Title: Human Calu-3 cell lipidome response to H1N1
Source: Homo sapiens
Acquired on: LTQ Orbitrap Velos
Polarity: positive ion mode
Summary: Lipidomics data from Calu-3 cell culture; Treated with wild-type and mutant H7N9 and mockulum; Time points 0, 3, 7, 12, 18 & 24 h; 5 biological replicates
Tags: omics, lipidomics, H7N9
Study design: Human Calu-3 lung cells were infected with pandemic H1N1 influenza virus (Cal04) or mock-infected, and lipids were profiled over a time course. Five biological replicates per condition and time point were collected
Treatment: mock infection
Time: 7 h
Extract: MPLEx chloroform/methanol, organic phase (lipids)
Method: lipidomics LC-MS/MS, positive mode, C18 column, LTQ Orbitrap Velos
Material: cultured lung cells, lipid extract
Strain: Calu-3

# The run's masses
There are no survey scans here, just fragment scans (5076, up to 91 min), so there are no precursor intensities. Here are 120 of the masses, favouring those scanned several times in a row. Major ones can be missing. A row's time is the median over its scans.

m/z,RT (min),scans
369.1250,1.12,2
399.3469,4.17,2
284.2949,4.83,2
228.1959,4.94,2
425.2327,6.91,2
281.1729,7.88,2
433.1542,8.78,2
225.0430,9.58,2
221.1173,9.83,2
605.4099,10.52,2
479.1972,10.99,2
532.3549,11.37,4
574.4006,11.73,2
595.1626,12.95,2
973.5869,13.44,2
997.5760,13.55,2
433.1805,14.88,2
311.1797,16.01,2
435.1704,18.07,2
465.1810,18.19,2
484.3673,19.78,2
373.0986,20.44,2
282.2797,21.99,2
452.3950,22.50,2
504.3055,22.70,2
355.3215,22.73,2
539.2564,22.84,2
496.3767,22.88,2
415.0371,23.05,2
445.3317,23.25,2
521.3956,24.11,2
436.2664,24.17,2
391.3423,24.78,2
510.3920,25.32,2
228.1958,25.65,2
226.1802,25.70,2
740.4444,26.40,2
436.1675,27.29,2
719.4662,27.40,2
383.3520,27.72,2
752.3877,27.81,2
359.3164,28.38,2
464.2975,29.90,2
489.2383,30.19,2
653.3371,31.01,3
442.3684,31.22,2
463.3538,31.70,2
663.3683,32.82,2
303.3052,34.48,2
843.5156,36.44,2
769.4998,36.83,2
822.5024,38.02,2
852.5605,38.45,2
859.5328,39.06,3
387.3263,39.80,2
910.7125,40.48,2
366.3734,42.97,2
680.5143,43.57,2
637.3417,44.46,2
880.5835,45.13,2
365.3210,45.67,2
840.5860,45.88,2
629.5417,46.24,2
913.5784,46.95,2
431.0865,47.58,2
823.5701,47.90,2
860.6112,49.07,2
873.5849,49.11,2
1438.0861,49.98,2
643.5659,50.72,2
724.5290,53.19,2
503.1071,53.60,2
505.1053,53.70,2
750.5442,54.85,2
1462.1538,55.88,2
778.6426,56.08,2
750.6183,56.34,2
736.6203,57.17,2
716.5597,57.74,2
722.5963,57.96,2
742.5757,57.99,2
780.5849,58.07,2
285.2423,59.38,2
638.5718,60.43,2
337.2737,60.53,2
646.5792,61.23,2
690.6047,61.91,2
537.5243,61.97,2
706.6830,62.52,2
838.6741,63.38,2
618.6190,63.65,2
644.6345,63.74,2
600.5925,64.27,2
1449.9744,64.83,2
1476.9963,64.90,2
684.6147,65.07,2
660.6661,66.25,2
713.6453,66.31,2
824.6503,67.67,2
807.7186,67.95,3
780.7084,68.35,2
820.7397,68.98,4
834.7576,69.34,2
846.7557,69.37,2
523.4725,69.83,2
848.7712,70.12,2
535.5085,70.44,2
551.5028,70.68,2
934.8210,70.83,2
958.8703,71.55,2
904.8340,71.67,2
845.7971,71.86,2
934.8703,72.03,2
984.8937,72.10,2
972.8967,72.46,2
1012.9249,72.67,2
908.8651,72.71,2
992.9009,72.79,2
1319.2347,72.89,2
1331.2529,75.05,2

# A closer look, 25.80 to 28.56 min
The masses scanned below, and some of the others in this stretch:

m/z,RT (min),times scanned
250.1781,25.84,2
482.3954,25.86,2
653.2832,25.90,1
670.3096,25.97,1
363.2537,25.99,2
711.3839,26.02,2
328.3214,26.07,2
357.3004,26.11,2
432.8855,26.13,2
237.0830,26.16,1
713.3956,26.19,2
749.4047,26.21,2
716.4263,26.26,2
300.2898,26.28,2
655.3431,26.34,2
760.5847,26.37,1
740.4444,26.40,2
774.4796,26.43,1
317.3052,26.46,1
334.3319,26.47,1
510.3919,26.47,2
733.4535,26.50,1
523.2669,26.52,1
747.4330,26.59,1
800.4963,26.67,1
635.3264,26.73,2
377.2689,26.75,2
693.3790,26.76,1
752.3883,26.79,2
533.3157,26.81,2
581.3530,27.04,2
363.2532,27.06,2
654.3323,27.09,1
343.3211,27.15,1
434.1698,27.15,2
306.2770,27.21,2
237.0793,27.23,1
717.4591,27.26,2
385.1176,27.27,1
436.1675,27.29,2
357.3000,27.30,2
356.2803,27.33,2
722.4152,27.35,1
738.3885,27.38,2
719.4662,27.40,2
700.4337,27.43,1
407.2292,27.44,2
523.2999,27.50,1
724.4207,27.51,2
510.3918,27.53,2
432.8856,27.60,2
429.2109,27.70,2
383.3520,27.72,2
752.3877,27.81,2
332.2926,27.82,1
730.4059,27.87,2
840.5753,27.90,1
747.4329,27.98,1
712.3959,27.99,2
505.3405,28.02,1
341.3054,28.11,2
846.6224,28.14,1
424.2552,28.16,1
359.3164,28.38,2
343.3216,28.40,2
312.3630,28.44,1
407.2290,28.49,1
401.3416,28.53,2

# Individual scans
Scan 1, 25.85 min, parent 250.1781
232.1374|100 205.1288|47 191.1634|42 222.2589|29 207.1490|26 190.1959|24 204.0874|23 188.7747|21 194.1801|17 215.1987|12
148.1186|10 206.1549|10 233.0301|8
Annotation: Composition C13H25NNaO2+; not identified further. This ion alone may not settle the call. Some main peaks are unassigned, so the spectrum may be mixed.

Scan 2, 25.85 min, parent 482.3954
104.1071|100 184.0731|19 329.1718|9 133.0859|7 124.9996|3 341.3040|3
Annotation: Small ions: 133.0859 C6H13O3+, 104.1071 C5H14NO+. Candidate ion formulas, none certain: C27H52N3O4+, score 0.18.

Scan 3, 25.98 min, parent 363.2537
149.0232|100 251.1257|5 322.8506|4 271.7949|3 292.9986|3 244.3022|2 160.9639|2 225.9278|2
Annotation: Likely Diheptyl phthalate, CCCCCCCOC(=O)c1ccccc1C(=O)OCCCCCCC or a close isomer (C22H34O4, [M+H]+). (p = 0.72). Likely class: Benzene and substituted derivatives.
Possible structures for C22H34O4 [M+H]+ (probability): Diheptyl phthalate, CCCCCCCOC(=O)c1ccccc1C(=O)OCCCCCCC (0.30) | Diisoheptyl phthalate, CC(C)CCCCOC(=O)c1ccccc1C(=O)OCCCCC(C)C (0.07) | CCCCCCOC(=O)c1ccccc1C(=O)OC(C)CCCC(C)C (0.03) | not listed (0.60)
Peaks: 149.0232 C8H5O3+

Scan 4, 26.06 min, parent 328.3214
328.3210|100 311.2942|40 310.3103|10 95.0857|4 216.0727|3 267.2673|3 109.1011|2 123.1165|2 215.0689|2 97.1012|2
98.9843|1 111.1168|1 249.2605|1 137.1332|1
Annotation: Likely NAE 18:0, CCCCCCCCCCCCCCCCCC(=O)NCCO or a close isomer (C20H41NO2, [M+H]+). (p = 0.70). Likely class: Organonitrogen compounds.
Peaks: 95.0857 C7H11+ | 97.1012 C7H13+ | 109.1011 C8H13+ | 123.1165 C9H15+ | 267.2673 C18H35O+ | 310.3103 C20H40NO+ | 311.2942 C20H39O2+ | 328.3210 precursor

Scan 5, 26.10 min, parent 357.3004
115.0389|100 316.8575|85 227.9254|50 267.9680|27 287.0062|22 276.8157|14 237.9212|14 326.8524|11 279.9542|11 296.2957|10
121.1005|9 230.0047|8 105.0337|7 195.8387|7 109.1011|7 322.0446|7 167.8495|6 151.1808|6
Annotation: Ion formula probably C21H41O4+. Some main peaks are unassigned, so the spectrum may be mixed.

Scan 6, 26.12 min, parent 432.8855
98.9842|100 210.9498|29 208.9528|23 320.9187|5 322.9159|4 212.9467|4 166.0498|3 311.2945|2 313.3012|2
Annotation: Likely inorganic or metal-containing ion. (p = 0.80)

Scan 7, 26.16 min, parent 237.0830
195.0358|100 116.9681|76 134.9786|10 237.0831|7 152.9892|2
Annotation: Likely inorganic or metal-containing ion. (p = 0.93)

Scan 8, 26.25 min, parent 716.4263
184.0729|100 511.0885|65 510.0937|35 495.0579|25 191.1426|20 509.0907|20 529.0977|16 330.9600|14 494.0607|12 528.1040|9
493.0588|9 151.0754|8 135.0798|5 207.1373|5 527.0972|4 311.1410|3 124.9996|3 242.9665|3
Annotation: Fragments are those of a phosphatidylcholine. Mass fits PC 32:9, C40H62NO8P, as [M+H]+. Sum composition; the individual chains are not resolved.
Peaks: 135.0798 C9H11O+ | 151.0754 C9H11O2+ | 184.0729 C5H15NO4P+ | 191.1426 C13H19O+ | 207.1373 C13H19O2+

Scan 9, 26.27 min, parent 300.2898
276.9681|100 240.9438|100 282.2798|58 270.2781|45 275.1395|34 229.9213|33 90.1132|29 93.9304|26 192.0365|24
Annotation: Ion C18H38NO2+, likely [M+H]+ of C18H37NO2; structure open.

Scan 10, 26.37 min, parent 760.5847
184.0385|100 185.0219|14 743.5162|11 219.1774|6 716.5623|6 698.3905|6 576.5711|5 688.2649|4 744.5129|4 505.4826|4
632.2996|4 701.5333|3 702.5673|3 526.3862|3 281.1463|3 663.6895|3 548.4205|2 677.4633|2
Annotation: Composition C42H83NO8P+; not identified further. (p = 0.92). Likely class: Glycerophospholipids.
Peaks: 184.0385 C11H6NO2+ | 185.0219 C4H10O6P+ | 576.5711 C38H74NO2+

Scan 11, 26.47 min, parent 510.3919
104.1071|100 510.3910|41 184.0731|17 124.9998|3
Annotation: Probably LPC O-18:0, C26H56NO6P, as [M+H]+. (p = 0.75).
Peaks: 104.1071 C5H14NO+ | 184.0731 C5H15NO4P+ | 510.3910 precursor

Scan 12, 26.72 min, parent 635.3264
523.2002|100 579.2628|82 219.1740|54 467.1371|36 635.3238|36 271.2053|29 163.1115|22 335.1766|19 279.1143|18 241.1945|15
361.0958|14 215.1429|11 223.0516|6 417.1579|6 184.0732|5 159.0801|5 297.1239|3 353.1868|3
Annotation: Losses from the precursor: C4H8 to 579.2628. Small ions: 163.1115 C11H15O+.

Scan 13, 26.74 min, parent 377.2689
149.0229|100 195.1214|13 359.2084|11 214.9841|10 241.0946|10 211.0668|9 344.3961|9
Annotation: Ion formula probably C23H37O4+. (p = 0.71). Likely class: Benzene and substituted derivatives.
Possible structures for C23H36O4 [M+H]+ (probability): 2-O-decyl 1-O-pentyl benzene-1,2-dicarboxylate, CCCCCCCCCCOC(=O)c1ccccc1C(=O)OCCCCC (0.11) | 2-(3,12-dimethyltridecan-4-yloxycarbonyl)benzoic acid, CCC(C)C(CCCCCCCC(C)C)OC(=O)c1ccccc1C(=O)O (0.06) | 2-(2-methyltetradecan-5-yloxycarbonyl)benzoic acid, CCCCCCCCCC(CCC(C)C)OC(=O)c1ccccc1C(=O)O (0.05) | 1-O-hexyl 2-O-nonyl benzene-1,2-dicarboxylate, CCCCCCCCCOC(=O)c1ccccc1C(=O)OCCCCCC (0.04) | 2-(2,12-dimethyltridecan-4-yloxycarbonyl)benzoic acid, CC(C)CCCCCCCC(CC(C)C)OC(=O)c1ccccc1C(=O)O (0.04) | not listed (0.70)
Peaks: 149.0229 C8H5O3+

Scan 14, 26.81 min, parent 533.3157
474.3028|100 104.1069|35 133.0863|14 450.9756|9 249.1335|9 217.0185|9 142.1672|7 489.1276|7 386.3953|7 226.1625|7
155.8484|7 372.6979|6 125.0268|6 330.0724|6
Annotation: Small ions: 133.0863 C6H13O3+, 104.1069 C5H14NO+.

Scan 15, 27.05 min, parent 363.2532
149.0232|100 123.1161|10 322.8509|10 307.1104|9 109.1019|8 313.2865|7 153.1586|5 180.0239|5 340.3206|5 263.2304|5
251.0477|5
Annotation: Ion formula probably C22H35O4+. A better scan would help confirm this. (p = 0.74).
Peaks: 109.1019 C8H13+ | 123.1161 C9H15+ | 149.0232 C8H5O3+

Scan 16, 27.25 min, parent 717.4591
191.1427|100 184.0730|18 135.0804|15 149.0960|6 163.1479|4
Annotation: [M+NH4]+ of C42H57N3O6; best candidate, uncertain: Antioxidant TH-1790, Cc1cc(C(C)(C)C)c(O)c(C)c1Cn1c(=O)n(Cc2c(C)cc(C(C)(C)C)c(O)c2C)c(=O)n(Cc2c(C)cc(C(C)(C)C)c(O)c2C)c1=O. (p = 0.55).
Possible structures for C42H57N3O6 [M+NH4]+ (probability): Antioxidant TH-1790, Cc1cc(C(C)(C)C)c(O)c(C)c1Cn1c(=O)n(Cc2c(C)cc(C(C)(C)C)c(O)c2C)c(=O)n(Cc2c(C)cc(C(C)(C)C)c(O)c2C)c1=O (0.55) | not listed (0.45)
Peaks: 135.0804 C9H11O+ | 149.0960 C10H13O+ | 163.1479 C12H19+ | 191.1427 C13H19O+

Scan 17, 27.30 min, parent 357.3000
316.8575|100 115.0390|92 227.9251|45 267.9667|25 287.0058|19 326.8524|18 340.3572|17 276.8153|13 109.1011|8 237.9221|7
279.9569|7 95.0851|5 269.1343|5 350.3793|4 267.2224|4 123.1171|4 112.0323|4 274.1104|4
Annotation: Ion formula probably C21H41O4+. Some main peaks are unassigned, so the spectrum may be mixed.

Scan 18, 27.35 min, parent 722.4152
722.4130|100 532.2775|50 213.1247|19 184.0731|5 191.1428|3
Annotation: [M+Na]+ of C42H57N3O6; best candidate, uncertain: Antioxidant TH-1790, Cc1cc(C(C)(C)C)c(O)c(C)c1Cn1c(=O)n(Cc2c(C)cc(C(C)(C)C)c(O)c2C)c(=O)n(Cc2c(C)cc(C(C)(C)C)c(O)c2C)c1=O. (p = 0.57). Likely class: Benzene and substituted derivatives.
Possible structures for C42H57N3O6 [M+Na]+ (probability): Antioxidant TH-1790, Cc1cc(C(C)(C)C)c(O)c(C)c1Cn1c(=O)n(Cc2c(C)cc(C(C)(C)C)c(O)c2C)c(=O)n(Cc2c(C)cc(C(C)(C)C)c(O)c2C)c1=O (0.57) | CCc1cc(Cn2c(=O)n(Cc3cc(CC)c(O)c(C(C)(C)C)c3)c(=O)n(Cc3cc(CC)c(O)c(C(C)(C)C)c3)c2=O)cc(C(C)(C)C)c1O (0.04) | CC(C)c1cc(Cn2c(=O)n(Cc3cc(C(C)C)c(O)c(C(C)C)c3)c(=O)n(Cc3cc(C(C)C)c(O)c(C(C)C)c3)c2=O)cc(C(C)C)c1O (0.04) | not listed (0.35)
Peaks: 191.1428 C13H19O+ | 213.1247 C13H18NaO+ | 532.2775 C29H39N3NaO5+ | 722.4130 precursor

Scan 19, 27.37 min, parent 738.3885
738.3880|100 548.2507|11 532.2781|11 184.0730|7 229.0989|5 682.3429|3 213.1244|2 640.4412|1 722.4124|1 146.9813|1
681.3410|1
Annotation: Elutes with scan 18, and the two masses fit one molecule, C42H57N3O6, as [M+Na]+ there and [M+K]+ here. From this scan alone: Candidate ion formulas, none certain: C45H53N3NaO5+, score 0.09.

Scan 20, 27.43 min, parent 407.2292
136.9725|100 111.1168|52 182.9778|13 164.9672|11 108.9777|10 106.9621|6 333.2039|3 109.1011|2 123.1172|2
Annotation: Ion C20H39O4S2+, likely [M+H]+ of C20H38O4S2; structure open. (p = 0.97).
Possible structures for C20H38O4S2 [M+H]+ (probability): CCCCC(CC)COC(=O)CSSCC(=O)OCC(CC)CCCC (0.14) | CC(C)CCCCCOC(=O)CSSCC(=O)OCCCCCC(C)C (0.12) | octyl 2-[(2-octoxy-2-oxoethyl)disulfanyl]acetate, CCCCCCCCOC(=O)CSSCC(=O)OCCCCCCCC (0.06) | not listed (0.68)
Peaks: 106.9621 C2H3OS2+ | 108.9777 C2H5OS2+ | 111.1168 C8H15+ | 136.9725 C3H5O2S2+ | 164.9672 C4H5O3S2+ | 182.9778 C4H7O4S2+

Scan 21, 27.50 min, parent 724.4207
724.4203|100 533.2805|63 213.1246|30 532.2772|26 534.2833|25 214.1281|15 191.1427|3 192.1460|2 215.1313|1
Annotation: Ion formula probably C42H57N3NaO6+. The selected precursor is its M+2 isotope peak. (p = 0.65)

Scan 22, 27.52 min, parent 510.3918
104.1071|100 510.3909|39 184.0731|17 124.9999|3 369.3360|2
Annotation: Probably LPC O-18:0, C26H56NO6P, as [M+H]+. (p = 0.75).
Peaks: 104.1071 C5H14NO+ | 184.0731 C5H15NO4P+ | 510.3909 precursor

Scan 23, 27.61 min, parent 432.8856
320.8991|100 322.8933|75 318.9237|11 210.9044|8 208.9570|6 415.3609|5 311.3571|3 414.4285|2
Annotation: Likely inorganic or metal-containing ion. (p = 0.65)

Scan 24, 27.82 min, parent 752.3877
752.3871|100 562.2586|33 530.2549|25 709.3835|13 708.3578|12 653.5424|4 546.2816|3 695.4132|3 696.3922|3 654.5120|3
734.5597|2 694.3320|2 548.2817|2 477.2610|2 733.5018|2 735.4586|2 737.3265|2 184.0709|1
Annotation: Formula only (level 4): C41H47F2N9O3, [M+H]+.
Peaks: 184.0709 C7H10N3O3+ | 562.2586 C32H32N7O3+ | 694.3320 C39H42F2N7O3+ | 696.3922 C39H48F2N9O+ | 708.3578 C39H44F2N9O2+ | 709.3835 C39H48FN9O3+• | 752.3871 precursor

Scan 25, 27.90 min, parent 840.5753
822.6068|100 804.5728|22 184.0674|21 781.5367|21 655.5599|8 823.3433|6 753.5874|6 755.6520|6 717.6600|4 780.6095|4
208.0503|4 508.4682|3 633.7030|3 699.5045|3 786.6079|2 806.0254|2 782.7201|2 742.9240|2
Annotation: Ion formula probably C46H83NO10P+. Some main peaks are unassigned, so the spectrum may be mixed.

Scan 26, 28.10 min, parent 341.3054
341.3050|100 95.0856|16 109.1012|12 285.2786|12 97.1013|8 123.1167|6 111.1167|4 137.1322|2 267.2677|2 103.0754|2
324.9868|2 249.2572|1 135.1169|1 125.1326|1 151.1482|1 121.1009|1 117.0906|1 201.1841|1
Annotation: Composition C21H41O3+; not identified further. (p = 1.00). Likely class: Glycerolipids.
Peaks: 95.0856 C7H11+ | 97.1013 C7H13+ | 103.0754 C5H11O2+ | 109.1012 C8H13+ | 111.1167 C8H15+ | 117.0906 C6H13O2+ | 121.1009 C9H13+ | 123.1167 C9H15+ | 125.1326 C9H17+ | 135.1169 C10H15+ | 137.1322 C10H17+ | 151.1482 C11H19+ | 201.1841 C12H25O2+ | 249.2572 C18H33+ | 267.2677 C18H35O+ | 285.2786 C18H37O2+ | 341.3050 precursor

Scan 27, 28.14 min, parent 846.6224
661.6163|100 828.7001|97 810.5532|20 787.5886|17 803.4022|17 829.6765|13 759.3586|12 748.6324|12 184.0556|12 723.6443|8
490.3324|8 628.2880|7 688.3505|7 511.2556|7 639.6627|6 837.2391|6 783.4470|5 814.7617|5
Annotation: phosphatidylserine; PS 40:1; C46H88NO10P; [M+H]+.
Peaks: 639.6627 C42H87O3+

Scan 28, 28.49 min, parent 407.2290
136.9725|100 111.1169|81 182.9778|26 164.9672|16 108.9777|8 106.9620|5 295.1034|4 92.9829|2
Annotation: Ion C20H39O4S2+, likely [M+H]+ of C20H38O4S2; structure open. (p = 0.97).
Possible structures for C20H38O4S2 [M+H]+ (probability): CCCCC(CC)COC(=O)CSSCC(=O)OCC(CC)CCCC (0.14) | CC(C)CCCCCOC(=O)CSSCC(=O)OCCCCCC(C)C (0.12) | octyl 2-[(2-octoxy-2-oxoethyl)disulfanyl]acetate, CCCCCCCCOC(=O)CSSCC(=O)OCCCCCCCC (0.06) | not listed (0.68)
Peaks: 106.9620 C2H3OS2+ | 108.9777 C2H5OS2+ | 111.1169 C8H15+ | 136.9725 C3H5O2S2+ | 164.9672 C4H5O3S2+ | 182.9778 C4H7O4S2+ | 295.1034 C12H23O4S2+

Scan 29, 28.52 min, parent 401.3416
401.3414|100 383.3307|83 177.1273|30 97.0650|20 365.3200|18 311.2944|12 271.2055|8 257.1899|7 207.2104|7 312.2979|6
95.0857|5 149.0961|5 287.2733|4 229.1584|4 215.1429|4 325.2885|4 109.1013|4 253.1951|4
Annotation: [M+H]+ of C27H44O2. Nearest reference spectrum 7-alpha-hydroxy-4-cholesten-3-one, CC(C)CCCC(C)C1CCC2C3C(O)CC4=CC(=O)CCC4(C)C3CCC12C; the fit is partial, so an isomer is as likely. Could also be 7alpha-Hydroxy-4-cholesten-3-one (CC(C)CCCC(C)C1CCC2C3C(O)C=C4CC(=O)CCC4(C)C3CCC12C). Belongs to Lipids and lipid-like molecules / Steroids and steroid derivatives.
Peaks: 95.0857 C7H11+ | 97.0650 C6H9O+ | 109.1013 C8H13+ | 149.0961 C10H13O+ | 177.1273 C12H17O+ | 207.2104 C15H27+ | 229.1584 C16H21O+ | 257.1899 C18H25O+ | 271.2055 C19H27O+ | 287.2733 C21H35+ | 325.2885 C24H37+ | 365.3200 C27H41+ | 383.3307 C27H43O+ | 401.3414 precursor

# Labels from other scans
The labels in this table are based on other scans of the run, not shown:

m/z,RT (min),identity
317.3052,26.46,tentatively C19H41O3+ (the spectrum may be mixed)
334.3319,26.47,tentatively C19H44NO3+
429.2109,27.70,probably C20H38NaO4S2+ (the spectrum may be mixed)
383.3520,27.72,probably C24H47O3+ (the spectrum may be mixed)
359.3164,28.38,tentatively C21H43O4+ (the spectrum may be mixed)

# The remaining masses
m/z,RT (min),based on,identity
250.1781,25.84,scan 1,probably C13H25NNaO2+ (the spectrum may be mixed)
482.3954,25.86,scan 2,unassigned
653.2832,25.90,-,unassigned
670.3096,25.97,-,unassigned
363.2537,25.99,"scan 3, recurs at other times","likely Diheptyl phthalate or an isomer, C22H34O4 [M+H]+, usually a lab contaminant (perhaps background, or a peak's tail)"
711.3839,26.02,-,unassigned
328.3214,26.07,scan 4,"likely NAE 18:0 or an isomer, C20H41NO2 [M+H]+"
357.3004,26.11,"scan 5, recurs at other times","tentatively C21H41O4+ (the spectrum may be mixed) (perhaps background, or a peak's tail)"
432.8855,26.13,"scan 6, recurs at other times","probably an inorganic or metal-containing ion (perhaps background, or a peak's tail)"
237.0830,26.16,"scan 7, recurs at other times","probably an inorganic or metal-containing ion (perhaps background, or a peak's tail)"
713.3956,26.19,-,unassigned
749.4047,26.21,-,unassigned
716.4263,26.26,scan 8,"PC 32:9, C40H62NO8P [M+H]+"
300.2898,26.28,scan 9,probably C18H37NO2 [M+H]+
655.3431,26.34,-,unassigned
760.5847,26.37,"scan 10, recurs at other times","C42H83NO8P+ (perhaps background, or a peak's tail)"
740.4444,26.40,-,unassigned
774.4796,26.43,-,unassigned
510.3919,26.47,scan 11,"likely LPC O-18:0, C26H56NO6P [M+H]+"
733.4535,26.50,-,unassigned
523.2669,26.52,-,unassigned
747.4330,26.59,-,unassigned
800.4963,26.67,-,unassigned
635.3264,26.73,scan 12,unassigned
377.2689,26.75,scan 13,tentatively C23H37O4+
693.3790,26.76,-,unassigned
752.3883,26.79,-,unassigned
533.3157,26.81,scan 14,unassigned
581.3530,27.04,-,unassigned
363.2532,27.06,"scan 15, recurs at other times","tentatively C22H35O4+ (perhaps background, or a peak's tail)"
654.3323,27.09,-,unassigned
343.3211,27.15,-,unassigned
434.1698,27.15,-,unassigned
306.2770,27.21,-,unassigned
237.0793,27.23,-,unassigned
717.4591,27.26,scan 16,"tentatively Antioxidant TH-1790, C42H57N3O6 [M+NH4]+, usually a lab contaminant"
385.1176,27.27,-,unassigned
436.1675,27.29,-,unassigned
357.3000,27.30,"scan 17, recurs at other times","tentatively C21H41O4+ (the spectrum may be mixed) (perhaps background, or a peak's tail)"
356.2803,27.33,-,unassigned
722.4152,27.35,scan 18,"tentatively Antioxidant TH-1790, C42H57N3O6 [M+Na]+, usually a lab contaminant"
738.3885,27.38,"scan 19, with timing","probably [M+K]+ of the molecule that gives 722.4152 (tentatively Antioxidant TH-1790), usually a lab contaminant"
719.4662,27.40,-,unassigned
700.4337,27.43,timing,"probably [M+H]+ of the molecule that gives 722.4152 (tentatively Antioxidant TH-1790), usually a lab contaminant"
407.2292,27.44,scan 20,probably C20H38O4S2 [M+H]+
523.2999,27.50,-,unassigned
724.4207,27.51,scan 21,perhaps an isotope peak of C42H57N3NaO6+
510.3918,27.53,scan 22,"likely LPC O-18:0, C26H56NO6P [M+H]+"
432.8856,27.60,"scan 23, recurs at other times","probably an inorganic or metal-containing ion (perhaps background, or a peak's tail)"
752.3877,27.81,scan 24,probably C41H47F2N9O3 [M+H]+
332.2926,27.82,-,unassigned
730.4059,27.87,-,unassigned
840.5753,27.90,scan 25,tentatively C46H83NO10P+ (the spectrum may be mixed)
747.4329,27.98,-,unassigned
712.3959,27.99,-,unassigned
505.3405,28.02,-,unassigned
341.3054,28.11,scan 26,C21H41O3+
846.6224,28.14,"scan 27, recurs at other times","PS 40:1, C46H88NO10P [M+H]+ (perhaps background, or a peak's tail)"
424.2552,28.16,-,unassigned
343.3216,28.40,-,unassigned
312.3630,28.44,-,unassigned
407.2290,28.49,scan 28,probably C20H38O4S2 [M+H]+
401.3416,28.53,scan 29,"tentatively 7-alpha-hydroxy-4-cholesten-3-one or an isomer, C27H44O2 [M+H]+"

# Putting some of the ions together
- At 27.35 min, 3 masses probably come from one molecule, tentatively Antioxidant TH-1790 (C42H57N3O6), usually a lab contaminant: 722.4152 [M+Na]+, 700.4337 [M+H]+ and 738.3885 [M+K]+.